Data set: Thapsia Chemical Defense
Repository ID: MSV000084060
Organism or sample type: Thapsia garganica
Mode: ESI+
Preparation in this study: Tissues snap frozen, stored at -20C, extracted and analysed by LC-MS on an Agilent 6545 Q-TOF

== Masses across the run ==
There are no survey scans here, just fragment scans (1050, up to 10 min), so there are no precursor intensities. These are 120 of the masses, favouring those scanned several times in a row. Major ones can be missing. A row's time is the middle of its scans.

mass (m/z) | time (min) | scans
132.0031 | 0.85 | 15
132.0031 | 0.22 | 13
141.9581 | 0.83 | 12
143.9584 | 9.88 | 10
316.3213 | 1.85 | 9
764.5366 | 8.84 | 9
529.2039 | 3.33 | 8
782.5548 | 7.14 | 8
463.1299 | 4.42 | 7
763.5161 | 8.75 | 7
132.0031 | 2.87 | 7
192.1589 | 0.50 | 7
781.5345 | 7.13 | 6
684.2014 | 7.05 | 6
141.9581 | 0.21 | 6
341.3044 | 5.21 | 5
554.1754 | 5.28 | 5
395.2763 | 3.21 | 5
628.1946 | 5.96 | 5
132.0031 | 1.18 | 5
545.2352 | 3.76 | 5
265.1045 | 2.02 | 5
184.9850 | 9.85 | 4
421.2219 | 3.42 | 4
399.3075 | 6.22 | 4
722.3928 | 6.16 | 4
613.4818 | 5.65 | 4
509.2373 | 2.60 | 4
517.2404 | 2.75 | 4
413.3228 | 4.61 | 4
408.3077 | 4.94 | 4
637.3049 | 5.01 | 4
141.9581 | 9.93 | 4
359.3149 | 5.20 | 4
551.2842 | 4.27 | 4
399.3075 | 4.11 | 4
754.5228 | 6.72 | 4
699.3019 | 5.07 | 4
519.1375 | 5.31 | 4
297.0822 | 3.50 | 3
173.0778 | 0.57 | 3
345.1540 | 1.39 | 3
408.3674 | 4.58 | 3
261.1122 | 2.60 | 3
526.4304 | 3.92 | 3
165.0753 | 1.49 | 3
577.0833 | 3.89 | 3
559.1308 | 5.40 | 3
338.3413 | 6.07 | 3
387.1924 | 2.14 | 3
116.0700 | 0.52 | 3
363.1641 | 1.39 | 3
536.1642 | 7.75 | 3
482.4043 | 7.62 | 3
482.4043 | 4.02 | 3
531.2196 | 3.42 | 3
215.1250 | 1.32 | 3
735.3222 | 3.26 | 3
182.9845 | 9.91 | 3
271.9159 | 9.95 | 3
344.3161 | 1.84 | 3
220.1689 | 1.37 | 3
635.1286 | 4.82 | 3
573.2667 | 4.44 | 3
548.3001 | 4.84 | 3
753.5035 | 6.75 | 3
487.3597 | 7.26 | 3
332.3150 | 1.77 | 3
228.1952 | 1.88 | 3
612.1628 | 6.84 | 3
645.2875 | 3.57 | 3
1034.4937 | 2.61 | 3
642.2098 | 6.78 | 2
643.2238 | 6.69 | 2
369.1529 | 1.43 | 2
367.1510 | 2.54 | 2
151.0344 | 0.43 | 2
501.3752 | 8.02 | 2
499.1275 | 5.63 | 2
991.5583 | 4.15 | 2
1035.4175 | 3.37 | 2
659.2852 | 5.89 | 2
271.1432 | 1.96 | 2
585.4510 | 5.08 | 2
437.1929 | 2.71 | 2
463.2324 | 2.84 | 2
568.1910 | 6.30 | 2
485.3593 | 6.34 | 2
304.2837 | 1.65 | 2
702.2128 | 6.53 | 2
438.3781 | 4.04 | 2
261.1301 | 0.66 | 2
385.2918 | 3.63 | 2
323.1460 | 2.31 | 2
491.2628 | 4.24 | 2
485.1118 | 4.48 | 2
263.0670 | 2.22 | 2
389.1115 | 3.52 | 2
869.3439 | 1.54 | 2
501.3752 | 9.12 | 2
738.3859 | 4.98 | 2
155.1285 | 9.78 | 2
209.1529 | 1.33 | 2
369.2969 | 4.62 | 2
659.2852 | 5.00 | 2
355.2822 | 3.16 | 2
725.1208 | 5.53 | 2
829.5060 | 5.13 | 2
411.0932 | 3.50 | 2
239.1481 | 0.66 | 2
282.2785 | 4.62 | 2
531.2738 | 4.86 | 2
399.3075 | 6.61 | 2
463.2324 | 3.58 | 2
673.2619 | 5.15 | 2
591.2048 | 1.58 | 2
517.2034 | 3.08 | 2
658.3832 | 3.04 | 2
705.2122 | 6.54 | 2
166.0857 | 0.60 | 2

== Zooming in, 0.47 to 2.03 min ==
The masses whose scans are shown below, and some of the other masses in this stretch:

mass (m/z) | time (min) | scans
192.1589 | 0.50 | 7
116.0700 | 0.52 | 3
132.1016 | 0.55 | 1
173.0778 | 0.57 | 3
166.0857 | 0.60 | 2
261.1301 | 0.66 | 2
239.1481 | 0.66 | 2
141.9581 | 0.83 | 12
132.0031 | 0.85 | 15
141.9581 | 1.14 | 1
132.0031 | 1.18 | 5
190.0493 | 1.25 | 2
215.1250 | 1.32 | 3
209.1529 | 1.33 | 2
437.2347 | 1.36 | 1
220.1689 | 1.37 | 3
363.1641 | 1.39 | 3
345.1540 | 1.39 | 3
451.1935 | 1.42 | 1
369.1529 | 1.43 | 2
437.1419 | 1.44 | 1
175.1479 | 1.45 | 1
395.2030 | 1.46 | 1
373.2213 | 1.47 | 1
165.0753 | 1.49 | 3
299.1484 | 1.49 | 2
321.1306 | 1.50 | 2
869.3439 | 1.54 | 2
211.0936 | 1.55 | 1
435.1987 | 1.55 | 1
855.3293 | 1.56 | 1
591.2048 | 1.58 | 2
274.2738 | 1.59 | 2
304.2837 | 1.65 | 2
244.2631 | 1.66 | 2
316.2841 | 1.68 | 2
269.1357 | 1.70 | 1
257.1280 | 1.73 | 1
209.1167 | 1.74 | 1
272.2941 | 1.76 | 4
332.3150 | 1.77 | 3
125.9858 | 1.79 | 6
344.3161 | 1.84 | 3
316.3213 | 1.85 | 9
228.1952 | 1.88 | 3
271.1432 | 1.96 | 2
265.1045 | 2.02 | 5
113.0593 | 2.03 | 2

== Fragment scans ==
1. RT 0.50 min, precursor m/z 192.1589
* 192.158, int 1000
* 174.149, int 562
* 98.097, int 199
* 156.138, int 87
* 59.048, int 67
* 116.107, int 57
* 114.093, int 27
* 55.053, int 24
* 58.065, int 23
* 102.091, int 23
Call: [M+H]+ of Triisopropanolamine (C9H21NO3); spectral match. CC(O)CN(CC(C)O)CC(C)O.
Peak formulas, by exact mass: 192.158: C9H22NO3+ precursor; 174.149: C9H20NO2+ (loss of H2O); 156.138: C9H18NO+ (loss of 2 H2O); 116.107: C6H14NO+ (loss of C3H8O2); 98.097: C6H12N+; 59.048: C3H7O+

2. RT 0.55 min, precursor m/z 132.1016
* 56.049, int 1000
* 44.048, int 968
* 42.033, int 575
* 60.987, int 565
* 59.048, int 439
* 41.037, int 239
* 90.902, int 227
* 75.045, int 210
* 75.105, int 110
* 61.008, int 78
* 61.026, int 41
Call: Ion C6H14NO2+, likely [M+H]+ of C6H13NO2; structure open.
Chance of each structure for C6H13NO2 [M+H]+: Isoleucine, CCC(C)C(N)C(=O)O, p=31%; (2,2-dimethyl-1,3-dioxolan-4-yl)methanamine, CC1(C)OCC(CN)O1, p=6%; none of these, p=63%
Peak formulas, by exact mass: 59.048: C3H7O+ (loss of C3H7NO); 56.049: C3H6N+ (loss of C3H8O2); 44.048: C2H6N+ (loss of C4H8O2); 42.033: C2H4N+ (loss of C4H10O2)

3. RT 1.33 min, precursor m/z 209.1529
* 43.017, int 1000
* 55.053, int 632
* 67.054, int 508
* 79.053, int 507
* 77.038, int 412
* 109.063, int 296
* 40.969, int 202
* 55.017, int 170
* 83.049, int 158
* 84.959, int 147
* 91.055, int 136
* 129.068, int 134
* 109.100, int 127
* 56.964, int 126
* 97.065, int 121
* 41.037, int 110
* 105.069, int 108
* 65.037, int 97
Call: The ion is C13H21O2+.
Peak formulas, by exact mass: 129.068: C10H9+; 109.100: C8H13+; 105.069: C8H9+; 97.065: C6H9O+; 91.055: C7H7+; 83.049: C5H7O+; 79.053: C6H7+; 77.038: C6H5+; 67.054: C5H7+; 55.053: C4H7+; 55.017: C3H3O+; 43.017: C2H3O+

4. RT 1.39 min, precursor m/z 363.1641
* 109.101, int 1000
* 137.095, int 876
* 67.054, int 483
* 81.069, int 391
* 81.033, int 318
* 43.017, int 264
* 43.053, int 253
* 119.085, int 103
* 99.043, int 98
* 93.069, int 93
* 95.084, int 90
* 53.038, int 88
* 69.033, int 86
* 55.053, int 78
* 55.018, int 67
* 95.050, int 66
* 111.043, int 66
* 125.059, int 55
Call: Ion C16H27O9+, likely [M+H]+ of C16H26O9; structure open.
Peak formulas, by exact mass: 137.095: C9H13O+; 125.059: C7H9O2+; 119.085: C9H11+; 111.043: C6H7O2+; 109.101: C8H13+; 99.043: C5H7O2+; 95.050: C6H7O+; 93.069: C7H9+; 81.069: C6H9+; 81.033: C5H5O+; 69.033: C4H5O+; 67.054: C5H7+; 55.053: C4H7+; 55.018: C3H3O+; 53.038: C4H5+; 43.053: C3H7+; 43.017: C2H3O+

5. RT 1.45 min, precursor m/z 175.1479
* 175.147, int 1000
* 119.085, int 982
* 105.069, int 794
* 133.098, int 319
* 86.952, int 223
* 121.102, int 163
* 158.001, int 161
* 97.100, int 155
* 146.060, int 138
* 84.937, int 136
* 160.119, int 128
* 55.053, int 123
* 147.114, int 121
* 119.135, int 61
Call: The ion is C13H19+.
Peak formulas, by exact mass: 175.147: C13H19+ precursor; 121.102: C9H13+ (loss of C4H6); 119.085: C9H11+ (loss of C4H8); 105.069: C8H9+ (loss of C5H10); 97.100: C7H13+ (loss of C6H6)

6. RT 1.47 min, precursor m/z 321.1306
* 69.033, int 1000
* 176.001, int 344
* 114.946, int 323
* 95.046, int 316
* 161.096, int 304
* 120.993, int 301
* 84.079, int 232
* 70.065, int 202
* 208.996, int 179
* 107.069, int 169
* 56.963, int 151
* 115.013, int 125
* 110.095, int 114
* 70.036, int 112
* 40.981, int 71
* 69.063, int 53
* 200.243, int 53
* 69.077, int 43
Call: Fragments with one fitting formula: 107.069 C4H11O3+, 70.065 C4H8N+. Commonly read as 70.065 (proline immonium), though other structures fit. Formula: undetermined. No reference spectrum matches.

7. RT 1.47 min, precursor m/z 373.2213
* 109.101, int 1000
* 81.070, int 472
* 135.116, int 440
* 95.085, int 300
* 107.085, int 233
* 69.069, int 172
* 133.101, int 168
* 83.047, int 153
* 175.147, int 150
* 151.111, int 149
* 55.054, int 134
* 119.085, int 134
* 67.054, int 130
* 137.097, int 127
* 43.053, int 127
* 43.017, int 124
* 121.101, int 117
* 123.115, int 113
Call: Ion C19H33O7+, likely [M+H]+ of C19H32O7; structure open.
Chance of each structure for C19H32O7 [M+H]+: Megastigm-5-en-4-one 9-glucoside, CC1=C(CCC(C)OC2OC(CO)C(O)C(O)C2O)C(C)(C)CCC1=O, p=7%; CC1=CC(=O)CC(C)(C)C1CCC(C)OC1OC(CO)C(O)C(O)C1O, p=4%; none of these, p=89%
Peak formulas, by exact mass: 175.147: C13H19+; 151.111: C10H15O+; 135.116: C10H15+; 133.101: C10H13+; 123.115: C9H15+; 121.101: C9H13+; 119.085: C9H11+; 109.101: C8H13+; 107.085: C8H11+; 95.085: C7H11+; 81.070: C6H9+; 69.069: C5H9+; 67.054: C5H7+; 55.054: C4H7+; 43.053: C3H7+; 43.017: C2H3O+

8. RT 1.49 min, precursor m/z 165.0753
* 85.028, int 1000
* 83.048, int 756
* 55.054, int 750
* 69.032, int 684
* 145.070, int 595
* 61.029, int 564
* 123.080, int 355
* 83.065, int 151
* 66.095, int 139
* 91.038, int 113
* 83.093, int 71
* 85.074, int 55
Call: Ion C6H13O5+, likely [M+H]+ of C6H12O5; structure open.
Chance of each structure for C6H12O5 [M+H]+: Rhamnose, CC1OC(O)C(O)C(O)C1O, p=19%; Desoxy-inosit, OC1CC(O)C(O)C(O)C1O, p=14%; none of these, p=67%
Peak formulas, by exact mass: 91.038: C3H7O3+ (loss of C3H6O2); 85.028: C4H5O2+; 83.048: C5H7O+; 61.029: C2H5O2+; 55.054: C4H7+

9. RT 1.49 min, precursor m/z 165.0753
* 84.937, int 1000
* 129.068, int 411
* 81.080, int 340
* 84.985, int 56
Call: Tentative composition C6H13O5+. Much of the strong signal is not assigned to this ion.

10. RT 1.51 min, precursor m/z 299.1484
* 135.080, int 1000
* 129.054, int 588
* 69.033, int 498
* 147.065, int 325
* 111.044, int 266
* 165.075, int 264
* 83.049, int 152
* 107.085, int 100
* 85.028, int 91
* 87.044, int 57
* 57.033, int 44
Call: Ion C15H23O6+, likely [M+H]+ of C15H22O6; structure open.
Chance of each structure for C15H22O6 [M+H]+: Cc1ccc(C2OCC(O)C(C(O)C(O)CO)O2)cc1C, p=14%; Cc1ccc(C2OC(CO)C(O)C(C(O)CO)O2)cc1C, p=11%; Cc1ccc(C2OCC(O)C(C(O)C(O)CO)O2)c(C)c1, p=5%; none of these, p=70%
Peak formulas, by exact mass: 165.075: C6H13O5+; 147.065: C6H11O4+; 135.080: C9H11O+; 129.054: C6H9O3+; 111.044: C6H7O2+; 107.085: C8H11+; 87.044: C4H7O2+; 85.028: C4H5O2+; 83.049: C5H7O+; 69.033: C4H5O+; 57.033: C3H5O+

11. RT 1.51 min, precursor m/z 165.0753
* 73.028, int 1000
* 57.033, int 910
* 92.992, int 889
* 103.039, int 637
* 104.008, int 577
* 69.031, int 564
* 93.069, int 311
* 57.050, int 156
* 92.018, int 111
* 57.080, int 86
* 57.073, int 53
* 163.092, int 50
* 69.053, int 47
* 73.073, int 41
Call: Ion C6H13O5+, likely [M+H]+ of C6H12O5; structure open. Much of the strong signal is not assigned to this ion.

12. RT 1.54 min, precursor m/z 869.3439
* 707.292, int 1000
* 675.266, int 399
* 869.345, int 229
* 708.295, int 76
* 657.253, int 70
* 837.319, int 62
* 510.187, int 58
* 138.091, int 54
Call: Ion C42H53N4O16+, likely [M+H]+ of C42H52N4O16; structure open. Class: Tetrapyrroles and derivatives.
Peak formulas, by exact mass: 869.345: C42H53N4O16+ precursor; 837.319: C41H49N4O15+ (loss of CH4O); 138.091: C8H12NO+

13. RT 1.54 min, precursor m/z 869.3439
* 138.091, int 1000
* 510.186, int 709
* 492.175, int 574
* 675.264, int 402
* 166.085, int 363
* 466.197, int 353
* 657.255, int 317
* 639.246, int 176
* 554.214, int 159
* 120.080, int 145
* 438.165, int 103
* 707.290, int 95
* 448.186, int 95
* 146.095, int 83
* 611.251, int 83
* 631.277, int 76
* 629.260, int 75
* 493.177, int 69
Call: Ion C42H53N4O16+, likely [M+H]+ of C42H52N4O16; structure open. Class: Tetrapyrroles and derivatives.
Peak formulas, by exact mass: 707.290: C36H43N4O11+; 438.165: C23H24N3O6+; 166.085: C9H12NO2+; 138.091: C8H12NO+; 120.080: C8H10N+

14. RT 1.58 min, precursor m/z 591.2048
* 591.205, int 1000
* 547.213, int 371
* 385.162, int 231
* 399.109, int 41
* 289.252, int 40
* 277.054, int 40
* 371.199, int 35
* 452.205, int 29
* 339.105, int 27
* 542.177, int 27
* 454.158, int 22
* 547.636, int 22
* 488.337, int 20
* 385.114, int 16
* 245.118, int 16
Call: Tentative composition C27H36NaO13+. Another ion of the same compound would help confirm this.
Peak formulas, by exact mass: 591.205: C27H36NaO13+ precursor; 547.213: C26H36NaO11+ (loss of CO2); 399.109: C12H24NaO13+; 385.114: C17H21O10+; 289.252: C20H33O+; 245.118: C15H17O3+

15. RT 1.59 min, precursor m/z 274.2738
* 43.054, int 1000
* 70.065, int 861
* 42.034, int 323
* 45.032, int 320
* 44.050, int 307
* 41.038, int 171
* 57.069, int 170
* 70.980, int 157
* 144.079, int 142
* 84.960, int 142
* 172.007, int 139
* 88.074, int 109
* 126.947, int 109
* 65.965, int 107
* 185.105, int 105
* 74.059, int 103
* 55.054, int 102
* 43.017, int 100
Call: [M+H]+ of C16H35NO2; probably Lauryldiethanolamine, CCCCCCCCCCCCN(CCO)CCO or a near isomer.
Peak formulas, by exact mass: 74.059: C3H8NO+; 70.065: C4H8N+; 57.069: C4H9+; 55.054: C4H7+; 45.032: C2H5O+; 44.050: C2H6N+; 43.054: C3H7+; 43.017: C2H3O+; 42.034: C2H4N+; 41.038: C3H5+

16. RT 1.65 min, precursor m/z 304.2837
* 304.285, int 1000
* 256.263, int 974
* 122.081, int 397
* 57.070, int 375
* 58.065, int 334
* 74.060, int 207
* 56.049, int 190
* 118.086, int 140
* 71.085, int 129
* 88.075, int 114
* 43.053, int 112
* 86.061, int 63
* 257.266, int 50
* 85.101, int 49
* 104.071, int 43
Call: Tentatively N,N-bis(2-hydroxyethyl)tridecan-1-amine oxide, CCCCCCCCCCCCC[N+]([O-])(CCO)CCO or a related isomer (C17H37NO3, [M+H]+). Class: Organonitrogen compounds.
Peak formulas, by exact mass: 304.285: C17H38NO3+ precursor; 256.263: C16H34NO+ (loss of CH4O2); 122.081: C4H12NO3+; 118.086: C5H12NO2+; 104.071: C4H10NO2+; 88.075: C4H10NO+; 86.061: C4H8NO+; 85.101: C6H13+; 74.060: C3H8NO+; 71.085: C5H11+; 58.065: C3H8N+; 57.070: C4H9+; 56.049: C3H6N+; 43.053: C3H7+

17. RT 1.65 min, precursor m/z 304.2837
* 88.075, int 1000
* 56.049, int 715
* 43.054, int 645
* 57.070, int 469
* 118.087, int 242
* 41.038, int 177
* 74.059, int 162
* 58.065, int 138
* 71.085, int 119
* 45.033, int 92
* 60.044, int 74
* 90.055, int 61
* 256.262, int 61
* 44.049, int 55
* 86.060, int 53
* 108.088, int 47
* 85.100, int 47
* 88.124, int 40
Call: The ion is C17H38NO3+. Class: Organonitrogen compounds.
Chance of each structure: dodecyl-bis(2-hydroxyethyl)-(hydroxymethyl)azanium, CCCCCCCCCCCC[N+](CO)(CCO)CCO as [M]+, p=18%; N,N-bis(2-hydroxyethyl)tridecan-1-amine oxide, CCCCCCCCCCCCC[N+]([O-])(CCO)CCO as [M+H]+, p=5%; CCCCCCCCCCCCO[N+](C)(CCO)CCO as [M]+ (in silico), p=4%; none of these, p=73%
Peak formulas, by exact mass: 256.262: C16H34NO+ (loss of CH4O2); 118.087: C5H12NO2+; 90.055: C3H8NO2+; 88.075: C4H10NO+; 86.060: C4H8NO+; 85.100: C6H13+; 74.059: C3H8NO+; 71.085: C5H11+; 60.044: C2H6NO+; 58.065: C3H8N+; 57.070: C4H9+; 56.049: C3H6N+; 45.033: C2H5O+; 44.049: C2H6N+; 43.054: C3H7+; 41.038: C3H5+

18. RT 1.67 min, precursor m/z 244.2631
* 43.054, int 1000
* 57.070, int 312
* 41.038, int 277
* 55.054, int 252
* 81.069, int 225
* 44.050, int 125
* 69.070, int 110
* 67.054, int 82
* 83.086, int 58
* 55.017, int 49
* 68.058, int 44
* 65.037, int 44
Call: Ion C15H34NO+, likely [M+H]+ of C15H33NO; structure open.
Chance of each structure for C15H33NO [M+H]+: 2-(tridecan-2-ylamino)ethanol, CCCCCCCCCCCC(C)NCCO, p=45%; 2-tridecoxyethanamine, CCCCCCCCCCCCCOCCN, p=5%; none of these, p=50%
Peak formulas, by exact mass: 83.086: C6H11+; 81.069: C6H9+; 69.070: C5H9+; 67.054: C5H7+; 57.070: C4H9+; 55.054: C4H7+; 44.050: C2H6N+; 43.054: C3H7+; 41.038: C3H5+

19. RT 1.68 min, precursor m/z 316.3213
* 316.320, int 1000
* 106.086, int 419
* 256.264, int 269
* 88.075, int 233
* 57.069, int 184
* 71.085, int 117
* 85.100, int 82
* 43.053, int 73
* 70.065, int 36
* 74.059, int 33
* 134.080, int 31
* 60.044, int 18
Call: Ion C19H42NO2+, likely [M+H]+ of C19H41NO2; structure open. Class: Organonitrogen compounds.
Peak formulas, by exact mass: 316.320: C19H42NO2+ precursor; 256.264: C16H34NO+ (loss of C3H8O); 106.086: C4H12NO2+; 88.075: C4H10NO+; 85.100: C6H13+; 74.059: C3H8NO+; 71.085: C5H11+; 70.065: C4H8N+; 60.044: C2H6NO+; 57.069: C4H9+; 43.053: C3H7+

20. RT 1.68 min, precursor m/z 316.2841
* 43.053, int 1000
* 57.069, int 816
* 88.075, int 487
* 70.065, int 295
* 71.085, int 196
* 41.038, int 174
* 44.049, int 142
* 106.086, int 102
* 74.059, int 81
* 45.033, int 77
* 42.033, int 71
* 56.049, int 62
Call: Ion C18H38NO3+, likely [M+H]+ of C18H37NO3; structure open.
Peak formulas, by exact mass: 106.086: C4H12NO2+; 88.075: C4H10NO+; 74.059: C3H8NO+; 71.085: C5H11+; 70.065: C4H8N+; 57.069: C4H9+; 56.049: C3H6N+; 45.033: C2H5O+; 44.049: C2H6N+; 43.053: C3H7+; 42.033: C2H4N+; 41.038: C3H5+

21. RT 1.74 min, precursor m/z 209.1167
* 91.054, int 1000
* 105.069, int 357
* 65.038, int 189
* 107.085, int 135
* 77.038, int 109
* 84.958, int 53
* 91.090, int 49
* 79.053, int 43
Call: Ion C12H17O3+, likely [M+H]+ of C12H16O3; structure open. Class: Benzene and substituted derivatives.
Peak formulas, by exact mass: 107.085: C8H11+; 105.069: C8H9+; 91.054: C7H7+; 77.038: C6H5+; 65.038: C5H5+

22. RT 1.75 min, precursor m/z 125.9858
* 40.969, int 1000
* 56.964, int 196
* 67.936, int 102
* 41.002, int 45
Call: Likely inorganic or metal-containing ion.

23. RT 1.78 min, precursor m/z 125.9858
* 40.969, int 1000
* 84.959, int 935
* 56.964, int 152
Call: Likely inorganic or metal-containing ion.

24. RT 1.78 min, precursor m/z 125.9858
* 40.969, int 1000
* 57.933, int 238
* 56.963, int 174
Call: Likely inorganic or metal-containing ion.

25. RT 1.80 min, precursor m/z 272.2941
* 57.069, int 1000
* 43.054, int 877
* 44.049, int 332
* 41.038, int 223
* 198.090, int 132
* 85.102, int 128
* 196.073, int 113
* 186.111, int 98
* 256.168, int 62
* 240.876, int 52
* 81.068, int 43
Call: Ion C17H38NO+, likely [M+H]+ of C17H37NO; structure open.
Chance of each structure for C17H37NO [M+H]+: CCCCCCCCCCCCCC(C)NCCO (in silico), p=10%; none of these, p=90%
Peak formulas, by exact mass: 85.102: C6H13+; 57.069: C4H9+; 44.049: C2H6N+; 43.054: C3H7+; 41.038: C3H5+

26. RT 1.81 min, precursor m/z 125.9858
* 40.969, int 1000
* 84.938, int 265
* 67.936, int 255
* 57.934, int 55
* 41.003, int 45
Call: Likely inorganic or metal-containing ion.

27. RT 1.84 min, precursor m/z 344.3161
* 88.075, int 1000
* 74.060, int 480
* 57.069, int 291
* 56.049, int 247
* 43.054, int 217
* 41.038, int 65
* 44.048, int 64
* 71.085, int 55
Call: Ion C20H42NO3+, likely [M+H]+ of C20H41NO3; structure open.
Peak formulas, by exact mass: 88.075: C4H10NO+; 74.060: C3H8NO+; 71.085: C5H11+; 57.069: C4H9+; 56.049: C3H6N+; 43.054: C3H7+; 41.038: C3H5+

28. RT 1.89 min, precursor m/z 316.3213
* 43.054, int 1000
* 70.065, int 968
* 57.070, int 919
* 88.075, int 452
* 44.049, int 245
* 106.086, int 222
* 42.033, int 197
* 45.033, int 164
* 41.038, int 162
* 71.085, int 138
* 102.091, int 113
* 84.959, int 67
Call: Ion C19H42NO2+, likely [M+H]+ of C19H41NO2; structure open. Class: Organonitrogen compounds.
Chance of each structure for C19H41NO2 [M+H]+: 2-[2-hydroxyethyl(pentadecyl)amino]ethanol, CCCCCCCCCCCCCCCN(CCO)CCO, p=44%; 2-[2-hydroxyethyl(13-methyltetradecyl)amino]ethanol, CC(C)CCCCCCCCCCCCN(CCO)CCO, p=4%; none of these, p=52%
Peak formulas, by exact mass: 106.086: C4H12NO2+; 102.091: C5H12NO+; 88.075: C4H10NO+; 71.085: C5H11+; 70.065: C4H8N+; 57.070: C4H9+; 45.033: C2H5O+; 44.049: C2H6N+; 43.054: C3H7+; 42.033: C2H4N+; 41.038: C3H5+

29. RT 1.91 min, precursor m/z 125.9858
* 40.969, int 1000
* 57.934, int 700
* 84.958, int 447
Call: Likely inorganic or metal-containing ion. This scan alone may not settle the call.

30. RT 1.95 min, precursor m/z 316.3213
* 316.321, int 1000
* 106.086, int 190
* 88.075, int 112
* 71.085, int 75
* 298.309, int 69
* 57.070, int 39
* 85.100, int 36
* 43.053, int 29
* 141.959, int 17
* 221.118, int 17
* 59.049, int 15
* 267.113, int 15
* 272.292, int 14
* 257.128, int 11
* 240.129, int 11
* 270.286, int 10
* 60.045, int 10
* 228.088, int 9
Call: Tentatively 2-[2-hydroxyethyl(pentadecyl)amino]ethanol, CCCCCCCCCCCCCCCN(CCO)CCO or a related isomer (C19H41NO2, [M+H]+).
Peak formulas, by exact mass: 316.321: C19H42NO2+ precursor; 298.309: C19H40NO+ (loss of H2O); 272.292: C17H38NO+ (loss of C2H4O); 106.086: C4H12NO2+; 88.075: C4H10NO+; 85.100: C6H13+; 71.085: C5H11+; 60.045: C2H6NO+; 59.049: C3H7O+; 57.070: C4H9+; 43.053: C3H7+

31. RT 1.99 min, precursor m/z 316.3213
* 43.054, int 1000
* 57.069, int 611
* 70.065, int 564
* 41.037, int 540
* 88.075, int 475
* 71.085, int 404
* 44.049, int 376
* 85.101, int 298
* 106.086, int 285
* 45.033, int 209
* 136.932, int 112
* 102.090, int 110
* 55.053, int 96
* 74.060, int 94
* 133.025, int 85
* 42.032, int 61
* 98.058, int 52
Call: Ion C19H42NO2+, likely [M+H]+ of C19H41NO2; structure open.
Chance of each structure for C19H41NO2 [M+H]+: 2-[2-hydroxyethyl(pentadecyl)amino]ethanol, CCCCCCCCCCCCCCCN(CCO)CCO, p=44%; 2-[2-hydroxyethyl(13-methyltetradecyl)amino]ethanol, CC(C)CCCCCCCCCCCCN(CCO)CCO, p=4%; none of these, p=52%
Peak formulas, by exact mass: 106.086: C4H12NO2+; 102.090: C5H12NO+; 88.075: C4H10NO+; 85.101: C6H13+; 74.060: C3H8NO+; 71.085: C5H11+; 70.065: C4H8N+; 57.069: C4H9+; 55.053: C4H7+; 45.033: C2H5O+; 44.049: C2H6N+; 43.054: C3H7+; 41.037: C3H5+

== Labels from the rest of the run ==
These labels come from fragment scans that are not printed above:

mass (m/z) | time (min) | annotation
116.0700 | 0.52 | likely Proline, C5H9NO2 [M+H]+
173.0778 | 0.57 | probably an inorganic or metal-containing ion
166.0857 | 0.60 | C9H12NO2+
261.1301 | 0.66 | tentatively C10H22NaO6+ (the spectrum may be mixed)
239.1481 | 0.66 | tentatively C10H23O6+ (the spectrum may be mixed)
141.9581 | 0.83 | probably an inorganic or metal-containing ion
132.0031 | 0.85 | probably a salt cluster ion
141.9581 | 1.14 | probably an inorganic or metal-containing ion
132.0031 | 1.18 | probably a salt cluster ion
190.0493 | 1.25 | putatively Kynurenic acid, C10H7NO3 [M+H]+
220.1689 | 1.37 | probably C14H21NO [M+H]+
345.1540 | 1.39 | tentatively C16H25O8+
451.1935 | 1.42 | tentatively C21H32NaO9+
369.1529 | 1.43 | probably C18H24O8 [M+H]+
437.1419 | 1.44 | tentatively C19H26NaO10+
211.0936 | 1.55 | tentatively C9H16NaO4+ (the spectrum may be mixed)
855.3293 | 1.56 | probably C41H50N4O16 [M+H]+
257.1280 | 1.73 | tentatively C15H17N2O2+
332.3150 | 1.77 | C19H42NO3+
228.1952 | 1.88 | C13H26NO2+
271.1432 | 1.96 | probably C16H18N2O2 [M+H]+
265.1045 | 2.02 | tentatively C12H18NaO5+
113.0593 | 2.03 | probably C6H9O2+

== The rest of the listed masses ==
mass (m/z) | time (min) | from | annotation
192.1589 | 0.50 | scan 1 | putatively Triisopropanolamine, C9H21NO3 [M+H]+, usually a lab contaminant
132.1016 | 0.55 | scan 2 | probably C6H13NO2 [M+H]+
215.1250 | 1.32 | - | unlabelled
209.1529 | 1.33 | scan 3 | C13H21O2+
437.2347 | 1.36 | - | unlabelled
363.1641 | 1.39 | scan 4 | probably C16H26O9 [M+H]+
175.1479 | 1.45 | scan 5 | C13H19+
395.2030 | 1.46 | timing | probably [M+Na]+ of the molecule that gives 373.2213 (C19H32O7)
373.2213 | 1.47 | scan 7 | probably C19H32O7 [M+H]+
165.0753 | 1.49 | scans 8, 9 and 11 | probably C6H12O5 [M+H]+
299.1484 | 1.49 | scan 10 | probably C15H22O6 [M+H]+
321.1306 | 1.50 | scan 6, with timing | probably [M+Na]+ of the molecule that gives 299.1484 (C15H22O6)
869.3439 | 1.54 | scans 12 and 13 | probably C42H52N4O16 [M+H]+
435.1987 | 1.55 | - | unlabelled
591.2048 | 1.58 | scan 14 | tentatively C27H36NaO13+
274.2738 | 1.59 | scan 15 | likely Lauryldiethanolamine or an isomer, C16H35NO2 [M+H]+, usually a lab contaminant
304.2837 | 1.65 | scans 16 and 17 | tentatively N,N-bis(2-hydroxyethyl)tridecan-1-amine oxide or an isomer, C17H37NO3 [M+H]+, usually a lab contaminant
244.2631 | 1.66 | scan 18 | probably C15H33NO [M+H]+
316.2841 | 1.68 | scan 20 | probably C18H37NO3 [M+H]+
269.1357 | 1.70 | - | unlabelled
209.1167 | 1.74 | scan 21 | probably C12H16O3 [M+H]+
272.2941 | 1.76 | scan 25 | probably C17H37NO [M+H]+
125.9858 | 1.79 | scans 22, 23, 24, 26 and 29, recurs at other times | probably an inorganic or metal-containing ion (perhaps background, or a peak's tail)
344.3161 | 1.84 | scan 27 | probably C20H41NO3 [M+H]+
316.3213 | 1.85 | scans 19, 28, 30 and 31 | tentatively 2-[2-hydroxyethyl(pentadecyl)amino]ethanol or an isomer, C19H41NO2 [M+H]+, usually a lab contaminant

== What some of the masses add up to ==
- At 1.47 min, 2 masses probably come from one molecule, C19H32O7: 373.2213 [M+H]+ and 395.2030 [M+Na]+.
- At 1.49 min, 2 masses probably come from one molecule, C15H22O6: 299.1484 [M+H]+ and 321.1306 [M+Na]+.